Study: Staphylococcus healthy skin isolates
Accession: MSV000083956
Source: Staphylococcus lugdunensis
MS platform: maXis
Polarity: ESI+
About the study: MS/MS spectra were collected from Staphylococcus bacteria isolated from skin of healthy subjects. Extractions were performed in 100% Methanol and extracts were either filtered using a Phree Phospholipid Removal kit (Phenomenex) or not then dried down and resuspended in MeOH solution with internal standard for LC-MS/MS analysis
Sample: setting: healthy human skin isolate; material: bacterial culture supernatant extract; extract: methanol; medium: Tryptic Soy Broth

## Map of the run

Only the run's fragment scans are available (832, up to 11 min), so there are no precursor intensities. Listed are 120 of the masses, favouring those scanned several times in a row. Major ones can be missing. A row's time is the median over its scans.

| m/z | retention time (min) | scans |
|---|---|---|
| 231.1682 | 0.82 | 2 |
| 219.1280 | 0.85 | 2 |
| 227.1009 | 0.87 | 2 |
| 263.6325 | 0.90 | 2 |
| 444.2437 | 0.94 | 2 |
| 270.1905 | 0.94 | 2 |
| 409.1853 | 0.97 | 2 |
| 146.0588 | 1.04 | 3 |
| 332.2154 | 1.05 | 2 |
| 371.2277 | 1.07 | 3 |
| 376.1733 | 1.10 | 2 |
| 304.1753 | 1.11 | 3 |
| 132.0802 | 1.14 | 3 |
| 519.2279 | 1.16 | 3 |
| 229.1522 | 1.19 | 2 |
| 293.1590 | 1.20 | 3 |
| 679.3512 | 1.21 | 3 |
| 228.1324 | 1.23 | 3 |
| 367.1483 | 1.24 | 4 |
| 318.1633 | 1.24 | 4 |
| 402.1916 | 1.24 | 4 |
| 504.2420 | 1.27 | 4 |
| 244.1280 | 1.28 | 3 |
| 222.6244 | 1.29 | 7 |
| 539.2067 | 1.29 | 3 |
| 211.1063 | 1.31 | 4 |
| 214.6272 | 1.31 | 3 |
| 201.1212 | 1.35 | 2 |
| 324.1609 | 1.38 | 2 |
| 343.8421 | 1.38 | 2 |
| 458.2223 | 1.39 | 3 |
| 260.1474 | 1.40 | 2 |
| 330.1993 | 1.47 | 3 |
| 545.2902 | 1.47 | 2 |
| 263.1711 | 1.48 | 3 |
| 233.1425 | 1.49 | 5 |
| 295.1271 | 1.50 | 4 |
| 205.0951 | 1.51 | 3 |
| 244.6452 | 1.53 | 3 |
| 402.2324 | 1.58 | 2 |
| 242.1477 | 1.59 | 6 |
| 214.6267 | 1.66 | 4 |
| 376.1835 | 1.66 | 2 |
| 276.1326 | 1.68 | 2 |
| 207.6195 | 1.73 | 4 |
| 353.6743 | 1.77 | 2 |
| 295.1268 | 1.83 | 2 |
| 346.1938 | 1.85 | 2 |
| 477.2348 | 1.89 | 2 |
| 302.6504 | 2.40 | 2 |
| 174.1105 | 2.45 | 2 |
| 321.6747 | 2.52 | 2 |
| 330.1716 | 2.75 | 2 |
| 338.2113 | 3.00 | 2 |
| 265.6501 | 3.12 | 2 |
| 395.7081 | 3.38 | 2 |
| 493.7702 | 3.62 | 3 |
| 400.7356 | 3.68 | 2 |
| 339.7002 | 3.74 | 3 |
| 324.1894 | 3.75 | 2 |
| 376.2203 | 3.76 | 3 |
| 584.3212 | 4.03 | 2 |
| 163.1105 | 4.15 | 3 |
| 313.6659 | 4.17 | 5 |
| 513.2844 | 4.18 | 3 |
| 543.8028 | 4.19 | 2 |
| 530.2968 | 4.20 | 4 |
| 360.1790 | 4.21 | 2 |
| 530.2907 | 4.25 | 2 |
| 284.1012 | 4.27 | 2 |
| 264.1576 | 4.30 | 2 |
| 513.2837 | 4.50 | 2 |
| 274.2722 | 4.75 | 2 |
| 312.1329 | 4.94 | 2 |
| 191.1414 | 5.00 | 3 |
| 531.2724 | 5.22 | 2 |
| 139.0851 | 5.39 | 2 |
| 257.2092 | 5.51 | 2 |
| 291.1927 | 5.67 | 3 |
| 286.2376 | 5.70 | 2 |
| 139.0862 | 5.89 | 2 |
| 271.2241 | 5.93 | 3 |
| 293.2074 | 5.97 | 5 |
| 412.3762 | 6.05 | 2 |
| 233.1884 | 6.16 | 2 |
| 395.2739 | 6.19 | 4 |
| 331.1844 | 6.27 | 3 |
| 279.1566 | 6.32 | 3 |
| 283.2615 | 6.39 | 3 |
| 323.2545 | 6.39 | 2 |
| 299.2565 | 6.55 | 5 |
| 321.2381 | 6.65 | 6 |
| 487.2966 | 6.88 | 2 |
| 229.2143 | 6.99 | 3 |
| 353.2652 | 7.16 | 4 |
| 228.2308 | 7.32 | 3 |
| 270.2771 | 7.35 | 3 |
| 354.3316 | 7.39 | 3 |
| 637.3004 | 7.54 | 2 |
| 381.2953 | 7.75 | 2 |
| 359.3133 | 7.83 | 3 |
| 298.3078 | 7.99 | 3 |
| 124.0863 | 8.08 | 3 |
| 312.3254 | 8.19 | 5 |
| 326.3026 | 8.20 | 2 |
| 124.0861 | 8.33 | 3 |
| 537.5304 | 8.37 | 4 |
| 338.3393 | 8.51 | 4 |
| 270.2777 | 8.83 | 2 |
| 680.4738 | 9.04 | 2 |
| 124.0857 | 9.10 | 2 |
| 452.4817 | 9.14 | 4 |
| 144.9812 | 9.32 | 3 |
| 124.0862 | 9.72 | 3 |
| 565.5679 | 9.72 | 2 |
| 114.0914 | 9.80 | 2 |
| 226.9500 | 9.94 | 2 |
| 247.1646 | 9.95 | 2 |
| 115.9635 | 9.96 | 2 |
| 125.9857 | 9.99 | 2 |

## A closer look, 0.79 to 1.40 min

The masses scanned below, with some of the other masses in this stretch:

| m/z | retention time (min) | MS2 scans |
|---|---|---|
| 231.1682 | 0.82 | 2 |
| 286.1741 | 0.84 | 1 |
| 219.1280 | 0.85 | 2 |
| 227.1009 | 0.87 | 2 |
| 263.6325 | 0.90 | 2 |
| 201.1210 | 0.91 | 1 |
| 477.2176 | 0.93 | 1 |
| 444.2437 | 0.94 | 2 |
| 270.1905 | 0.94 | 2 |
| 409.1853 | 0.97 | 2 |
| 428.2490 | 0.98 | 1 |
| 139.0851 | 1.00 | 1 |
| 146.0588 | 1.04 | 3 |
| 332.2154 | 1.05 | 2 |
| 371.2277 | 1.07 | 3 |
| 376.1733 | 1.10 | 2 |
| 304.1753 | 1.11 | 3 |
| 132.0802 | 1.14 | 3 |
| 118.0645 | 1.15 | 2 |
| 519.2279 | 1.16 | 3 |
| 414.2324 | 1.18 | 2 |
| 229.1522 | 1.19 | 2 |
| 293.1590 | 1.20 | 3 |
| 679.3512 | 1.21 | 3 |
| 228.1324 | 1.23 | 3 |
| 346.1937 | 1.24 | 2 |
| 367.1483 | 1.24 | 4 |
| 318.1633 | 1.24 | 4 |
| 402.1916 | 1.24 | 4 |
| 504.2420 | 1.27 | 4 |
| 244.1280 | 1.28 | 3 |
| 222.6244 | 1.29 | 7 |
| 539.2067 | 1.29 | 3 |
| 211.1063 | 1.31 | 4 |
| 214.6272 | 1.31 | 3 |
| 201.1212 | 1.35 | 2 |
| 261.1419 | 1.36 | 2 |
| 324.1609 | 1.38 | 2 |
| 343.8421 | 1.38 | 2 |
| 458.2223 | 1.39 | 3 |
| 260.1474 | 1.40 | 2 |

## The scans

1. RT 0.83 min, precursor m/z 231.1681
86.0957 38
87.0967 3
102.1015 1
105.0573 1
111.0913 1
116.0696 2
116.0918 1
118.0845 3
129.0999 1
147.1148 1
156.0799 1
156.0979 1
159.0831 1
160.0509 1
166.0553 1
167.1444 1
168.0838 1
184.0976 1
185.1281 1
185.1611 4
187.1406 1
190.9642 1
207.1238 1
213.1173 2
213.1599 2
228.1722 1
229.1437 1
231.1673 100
C11H23N2O3+; most likely C11H22N2O3 as [M+H]+. No structure assigned. Confidence 0.93. Likely class: Carboxylic acids and derivatives.
Chance of each structure for C11H22N2O3 [M+H]+:
- CCCCNCC(=O)NC(C(=O)O)C(C)C: 13%
- not listed: 87%

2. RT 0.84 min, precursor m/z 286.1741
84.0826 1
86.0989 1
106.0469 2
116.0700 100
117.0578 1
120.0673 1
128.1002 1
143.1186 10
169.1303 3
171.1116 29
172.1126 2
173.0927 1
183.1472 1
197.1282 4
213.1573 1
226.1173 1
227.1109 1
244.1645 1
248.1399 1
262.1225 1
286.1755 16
C13H24N3O4+; most likely C13H23N3O4 as [M+H]+. No structure assigned. Confidence 0.97. Likely class: Carboxylic acids and derivatives.
Chance of each structure for C13H23N3O4 [M+H]+:
- Gly-Leu-Pro, CC(C)CC(NC(=O)CN)C(=O)N1CCCC1C(=O)O: 14%
- Ala-Val-Pro, CC(N)C(=O)NC(C(=O)N1CCCC1C(=O)O)C(C)C: 9%
- Gly-Ile-Pro, CCC(C)C(NC(=O)CN)C(=O)N1CCCC1C(=O)O: 6%
- CC(C)CC(N)C(=O)NCC(=O)N1CCCC1C(=O)O: 6%
- Val-Ala-Pro, CC(NC(=O)C(N)C(C)C)C(=O)N1CCCC1C(=O)O: 3%
- not listed: 62%

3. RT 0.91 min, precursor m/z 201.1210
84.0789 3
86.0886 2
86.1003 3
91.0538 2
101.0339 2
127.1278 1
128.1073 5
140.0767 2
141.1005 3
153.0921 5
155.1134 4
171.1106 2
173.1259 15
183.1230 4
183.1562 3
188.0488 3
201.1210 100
Losses from the precursor: CO to 173.1259, CH2O to 171.1106, C2H4O2 to 141.1005. Composition C9H17N2O3+; not identified further. A better scan would help confirm this.

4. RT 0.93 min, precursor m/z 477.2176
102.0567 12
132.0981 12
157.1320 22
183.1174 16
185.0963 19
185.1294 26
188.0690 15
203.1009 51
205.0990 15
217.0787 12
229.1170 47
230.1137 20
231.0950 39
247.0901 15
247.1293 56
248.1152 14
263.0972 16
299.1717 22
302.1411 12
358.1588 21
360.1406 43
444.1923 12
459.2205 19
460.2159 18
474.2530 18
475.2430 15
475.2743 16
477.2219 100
C19H33N4O10+; most likely C19H32N4O10 as [M+H]+. No structure assigned. A better scan would help confirm this. Confidence 0.88.
Chance of each structure for C19H32N4O10 [M+H]+:
- CC(C)C(NC(=O)C(CCC(=O)O)NC(=O)C(CCC(=O)O)NC(=O)C(N)C(C)O)C(=O)O (in silico): 11%
- not listed: 89%

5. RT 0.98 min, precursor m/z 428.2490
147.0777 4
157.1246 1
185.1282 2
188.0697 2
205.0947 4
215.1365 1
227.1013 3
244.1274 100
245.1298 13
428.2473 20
C19H34N5O6+; most likely C19H33N5O6 as [M+H]+. No structure assigned. Confidence 0.98. Likely class: Polypeptides.
Chance of each structure for C19H33N5O6 [M+H]+:
- CCC(C)C(NC(=O)C(C)N)C(=O)N1CCCC1C(=O)NC(CCC(N)=O)C(=O)O (in silico): 14%
- CC(C)CC(NC(=O)C(C)N)C(=O)N1CCCC1C(=O)NC(CCC(N)=O)C(=O)O (in silico): 9%
- not listed: 77%

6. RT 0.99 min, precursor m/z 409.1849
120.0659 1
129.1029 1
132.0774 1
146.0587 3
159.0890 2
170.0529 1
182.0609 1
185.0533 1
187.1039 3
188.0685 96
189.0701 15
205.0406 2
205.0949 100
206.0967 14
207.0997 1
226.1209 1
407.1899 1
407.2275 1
Composition C22H25N4O4+; not identified further. Confidence 0.99. Likely class: Indoles and derivatives.

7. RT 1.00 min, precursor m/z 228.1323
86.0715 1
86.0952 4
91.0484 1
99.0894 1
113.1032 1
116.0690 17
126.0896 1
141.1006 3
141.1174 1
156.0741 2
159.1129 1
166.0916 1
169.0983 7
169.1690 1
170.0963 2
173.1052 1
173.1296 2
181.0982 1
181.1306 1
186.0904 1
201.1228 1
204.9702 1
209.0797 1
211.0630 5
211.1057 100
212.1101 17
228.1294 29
Losses from the precursor: NH3 to 211.1057. C10H18N3O3+; most likely C10H17N3O3 as [M+H]+. No structure assigned. Confidence 0.85.
Chance of each structure for C10H17N3O3 [M+H]+:
- Cordycedipeptide A, CCC(C)C1NC(=O)C(CC(N)=O)NC1=O: 34%
- CC(C)CC1NC(=O)C(CC(N)=O)NC1=O: 12%
- not listed: 54%

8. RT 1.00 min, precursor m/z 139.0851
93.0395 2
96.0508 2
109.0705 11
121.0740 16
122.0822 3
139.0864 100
Losses from the precursor: H2O to 121.0740. C7H11N2O+; most likely C7H10N2O as [M+H]+. No structure assigned. A better scan would help confirm this. Confidence 0.87.
Chance of each structure for C7H10N2O [M+H]+:
- 2-(3-methylpyrazin-2-yl)ethanol, Cc1nccnc1CCO: 27%
- 2-(6-methylpyrazin-2-yl)ethanol, Cc1cncc(CCO)n1: 19%
- 2-(5-methylpyrazin-2-yl)ethanol, Cc1cnc(CCO)cn1: 4%
- 3-(2-methyl-1H-imidazol-5-yl)prop-2-en-1-ol, Cc1ncc(C=CCO)[nH]1: 3%
- not listed: 47%

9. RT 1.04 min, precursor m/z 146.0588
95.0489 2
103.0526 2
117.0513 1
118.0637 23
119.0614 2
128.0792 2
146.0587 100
Losses from the precursor: CO to 118.0637. Composition C9H8NO+; not identified further. A better scan would help confirm this. Confidence 0.94.

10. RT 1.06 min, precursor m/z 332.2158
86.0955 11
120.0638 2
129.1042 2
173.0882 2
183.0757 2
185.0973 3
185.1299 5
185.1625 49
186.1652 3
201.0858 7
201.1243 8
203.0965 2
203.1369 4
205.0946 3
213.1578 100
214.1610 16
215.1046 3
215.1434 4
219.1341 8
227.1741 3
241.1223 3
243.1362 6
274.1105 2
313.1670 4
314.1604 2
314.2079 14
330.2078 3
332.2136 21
Losses from the precursor: H2O to 314.2079. C15H30N3O5+; most likely C15H29N3O5 as [M+H]+. No structure assigned. Confidence 0.90. Likely class: Polypeptides. A better scan would help confirm this.
Chance of each structure for C15H29N3O5 [M+H]+:
- Ile-Val-Thr, CCC(C)C(N)C(=O)NC(C(=O)NC(C(=O)O)C(C)O)C(C)C: 21%
- Leu-Val-Thr, CC(C)CC(N)C(=O)NC(C(=O)NC(C(=O)O)C(C)O)C(C)C: 17%
- not listed: 62%

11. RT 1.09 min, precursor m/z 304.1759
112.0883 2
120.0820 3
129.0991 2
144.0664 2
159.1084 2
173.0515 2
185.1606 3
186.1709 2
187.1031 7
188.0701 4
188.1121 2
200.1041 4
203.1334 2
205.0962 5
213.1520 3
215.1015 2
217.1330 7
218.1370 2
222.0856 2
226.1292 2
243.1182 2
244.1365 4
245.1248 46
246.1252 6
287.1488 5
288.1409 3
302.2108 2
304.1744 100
Losses from the precursor: NH3 to 287.1488. Likely N=C(N)NCCCC1NC(=O)C(Cc2ccccc2)NC1=O or a close isomer (C15H21N5O2, [M+H]+). Confidence 0.71. Likely class: Carboxylic acids and derivatives. A better scan would help confirm this.

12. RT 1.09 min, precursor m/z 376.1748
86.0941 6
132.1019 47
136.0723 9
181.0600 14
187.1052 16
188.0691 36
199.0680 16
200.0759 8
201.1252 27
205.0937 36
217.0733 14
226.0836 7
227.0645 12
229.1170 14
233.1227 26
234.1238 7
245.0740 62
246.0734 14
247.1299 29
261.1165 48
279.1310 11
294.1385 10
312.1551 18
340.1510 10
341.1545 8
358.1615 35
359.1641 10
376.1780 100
Losses from the precursor: C5H7NO3 to 247.1299.

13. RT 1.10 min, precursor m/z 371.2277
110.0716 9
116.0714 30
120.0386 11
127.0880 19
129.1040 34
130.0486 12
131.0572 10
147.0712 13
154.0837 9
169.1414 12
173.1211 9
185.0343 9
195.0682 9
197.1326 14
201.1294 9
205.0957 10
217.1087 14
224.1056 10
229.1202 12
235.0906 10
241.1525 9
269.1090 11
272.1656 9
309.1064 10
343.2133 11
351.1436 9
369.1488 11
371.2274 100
Tentative composition C17H31N4O5+. A better scan would help confirm this. Confidence 0.79.

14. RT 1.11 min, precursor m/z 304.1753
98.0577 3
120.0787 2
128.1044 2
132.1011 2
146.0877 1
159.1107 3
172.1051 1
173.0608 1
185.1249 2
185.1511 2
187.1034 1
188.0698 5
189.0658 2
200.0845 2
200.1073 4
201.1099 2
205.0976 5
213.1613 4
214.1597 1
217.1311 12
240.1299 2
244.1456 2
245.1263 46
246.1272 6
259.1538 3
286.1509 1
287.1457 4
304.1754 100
Likely N=C(N)NCCCC1NC(=O)C(Cc2ccccc2)NC1=O or a close isomer (C15H21N5O2, [M+H]+). Confidence 0.71. Likely class: Carboxylic acids and derivatives.

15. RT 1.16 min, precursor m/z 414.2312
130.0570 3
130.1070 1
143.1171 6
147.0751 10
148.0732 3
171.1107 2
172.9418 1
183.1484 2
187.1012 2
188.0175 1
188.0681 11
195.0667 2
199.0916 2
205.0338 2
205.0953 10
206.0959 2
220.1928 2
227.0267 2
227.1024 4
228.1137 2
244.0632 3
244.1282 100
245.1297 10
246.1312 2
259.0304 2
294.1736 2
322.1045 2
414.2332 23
C18H32N5O6+; most likely C18H31N5O6 as [M+H]+. No structure assigned. Confidence 0.95. Likely class: Polypeptides.
Chance of each structure for C18H31N5O6 [M+H]+:
- CC(N)C(=O)NC(C(=O)N1CCCC1C(=O)NC(CCC(N)=O)C(=O)O)C(C)C (in silico): 6%
- CCC(C)C(NC(=O)CN)C(=O)N1CCCC1C(=O)NC(CCC(N)=O)C(=O)O (in silico): 6%
- CC(C)CC(NC(=O)CN)C(=O)N1CCCC1C(=O)NC(CCC(N)=O)C(=O)O (in silico): 4%
- not listed: 84%

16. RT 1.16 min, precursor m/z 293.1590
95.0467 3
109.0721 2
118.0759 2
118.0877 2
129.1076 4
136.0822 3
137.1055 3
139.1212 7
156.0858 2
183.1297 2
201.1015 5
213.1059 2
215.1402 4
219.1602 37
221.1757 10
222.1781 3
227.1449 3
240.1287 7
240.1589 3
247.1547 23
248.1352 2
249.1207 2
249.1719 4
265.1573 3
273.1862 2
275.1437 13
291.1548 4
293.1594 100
Losses from the precursor: CO2 to 249.1719, CH2O2 to 247.1547, C2H2O3 to 219.1602. Tentative composition C14H21N4O3+. A better scan would help confirm this. Confidence 0.76.

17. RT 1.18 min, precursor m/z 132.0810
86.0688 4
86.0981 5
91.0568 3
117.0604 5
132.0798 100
Tentative composition C9H10N+.

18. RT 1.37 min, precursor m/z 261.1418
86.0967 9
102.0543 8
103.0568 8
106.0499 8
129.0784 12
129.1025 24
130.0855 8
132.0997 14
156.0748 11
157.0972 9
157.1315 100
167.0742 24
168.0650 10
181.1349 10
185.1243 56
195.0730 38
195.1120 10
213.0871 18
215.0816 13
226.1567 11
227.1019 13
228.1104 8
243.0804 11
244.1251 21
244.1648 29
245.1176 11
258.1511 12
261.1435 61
Losses from the precursor: C5H7NO3 to 132.0997. Composition C11H21N2O5+; not identified further. A better scan would help confirm this.

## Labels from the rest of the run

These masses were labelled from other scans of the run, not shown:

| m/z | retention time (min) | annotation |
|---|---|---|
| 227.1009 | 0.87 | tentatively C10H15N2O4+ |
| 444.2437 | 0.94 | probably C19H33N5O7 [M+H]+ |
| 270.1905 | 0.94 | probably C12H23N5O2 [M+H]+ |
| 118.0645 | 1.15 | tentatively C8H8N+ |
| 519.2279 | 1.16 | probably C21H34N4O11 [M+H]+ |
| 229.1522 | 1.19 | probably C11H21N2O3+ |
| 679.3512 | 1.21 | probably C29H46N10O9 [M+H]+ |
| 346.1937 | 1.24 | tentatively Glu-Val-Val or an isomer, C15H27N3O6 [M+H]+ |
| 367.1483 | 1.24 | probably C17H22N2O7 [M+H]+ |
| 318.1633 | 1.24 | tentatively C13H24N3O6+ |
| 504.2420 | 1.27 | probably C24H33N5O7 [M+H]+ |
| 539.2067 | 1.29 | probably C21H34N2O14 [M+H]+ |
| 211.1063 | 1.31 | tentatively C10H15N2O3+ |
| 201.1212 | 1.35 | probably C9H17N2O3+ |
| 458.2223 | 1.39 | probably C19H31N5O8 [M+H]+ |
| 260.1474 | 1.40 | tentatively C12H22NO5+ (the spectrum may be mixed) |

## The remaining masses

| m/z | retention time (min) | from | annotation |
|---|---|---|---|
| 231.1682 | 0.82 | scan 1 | probably C11H22N2O3 [M+H]+ |
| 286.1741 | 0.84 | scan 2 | probably C13H23N3O4 [M+H]+ |
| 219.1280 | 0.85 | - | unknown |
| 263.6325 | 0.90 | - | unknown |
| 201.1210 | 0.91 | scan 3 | probably C9H17N2O3+ |
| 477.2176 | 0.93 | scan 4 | probably C19H32N4O10 [M+H]+ |
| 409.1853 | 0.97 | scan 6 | C22H25N4O4+ |
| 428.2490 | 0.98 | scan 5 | probably C19H33N5O6 [M+H]+ |
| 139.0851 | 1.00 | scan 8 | probably C7H10N2O [M+H]+ |
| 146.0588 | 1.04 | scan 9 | probably C9H8NO+ |
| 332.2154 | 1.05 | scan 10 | probably C15H29N3O5 [M+H]+ |
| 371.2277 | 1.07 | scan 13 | tentatively C17H31N4O5+ |
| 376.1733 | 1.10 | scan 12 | unknown |
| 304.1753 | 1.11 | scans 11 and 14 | likely N=C(N)NCCCC1NC(=O)C(Cc2ccccc2)NC1=O or an isomer, C15H21N5O2 [M+H]+ |
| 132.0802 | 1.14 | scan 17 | tentatively C9H10N+ |
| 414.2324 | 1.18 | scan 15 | probably C18H31N5O6 [M+H]+ |
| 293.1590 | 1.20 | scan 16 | tentatively C14H21N4O3+ |
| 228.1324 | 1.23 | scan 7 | probably C10H17N3O3 [M+H]+ |
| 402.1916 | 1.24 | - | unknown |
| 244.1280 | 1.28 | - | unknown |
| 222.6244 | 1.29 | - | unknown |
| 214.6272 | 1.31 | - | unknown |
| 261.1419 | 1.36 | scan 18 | probably C11H21N2O5+ |
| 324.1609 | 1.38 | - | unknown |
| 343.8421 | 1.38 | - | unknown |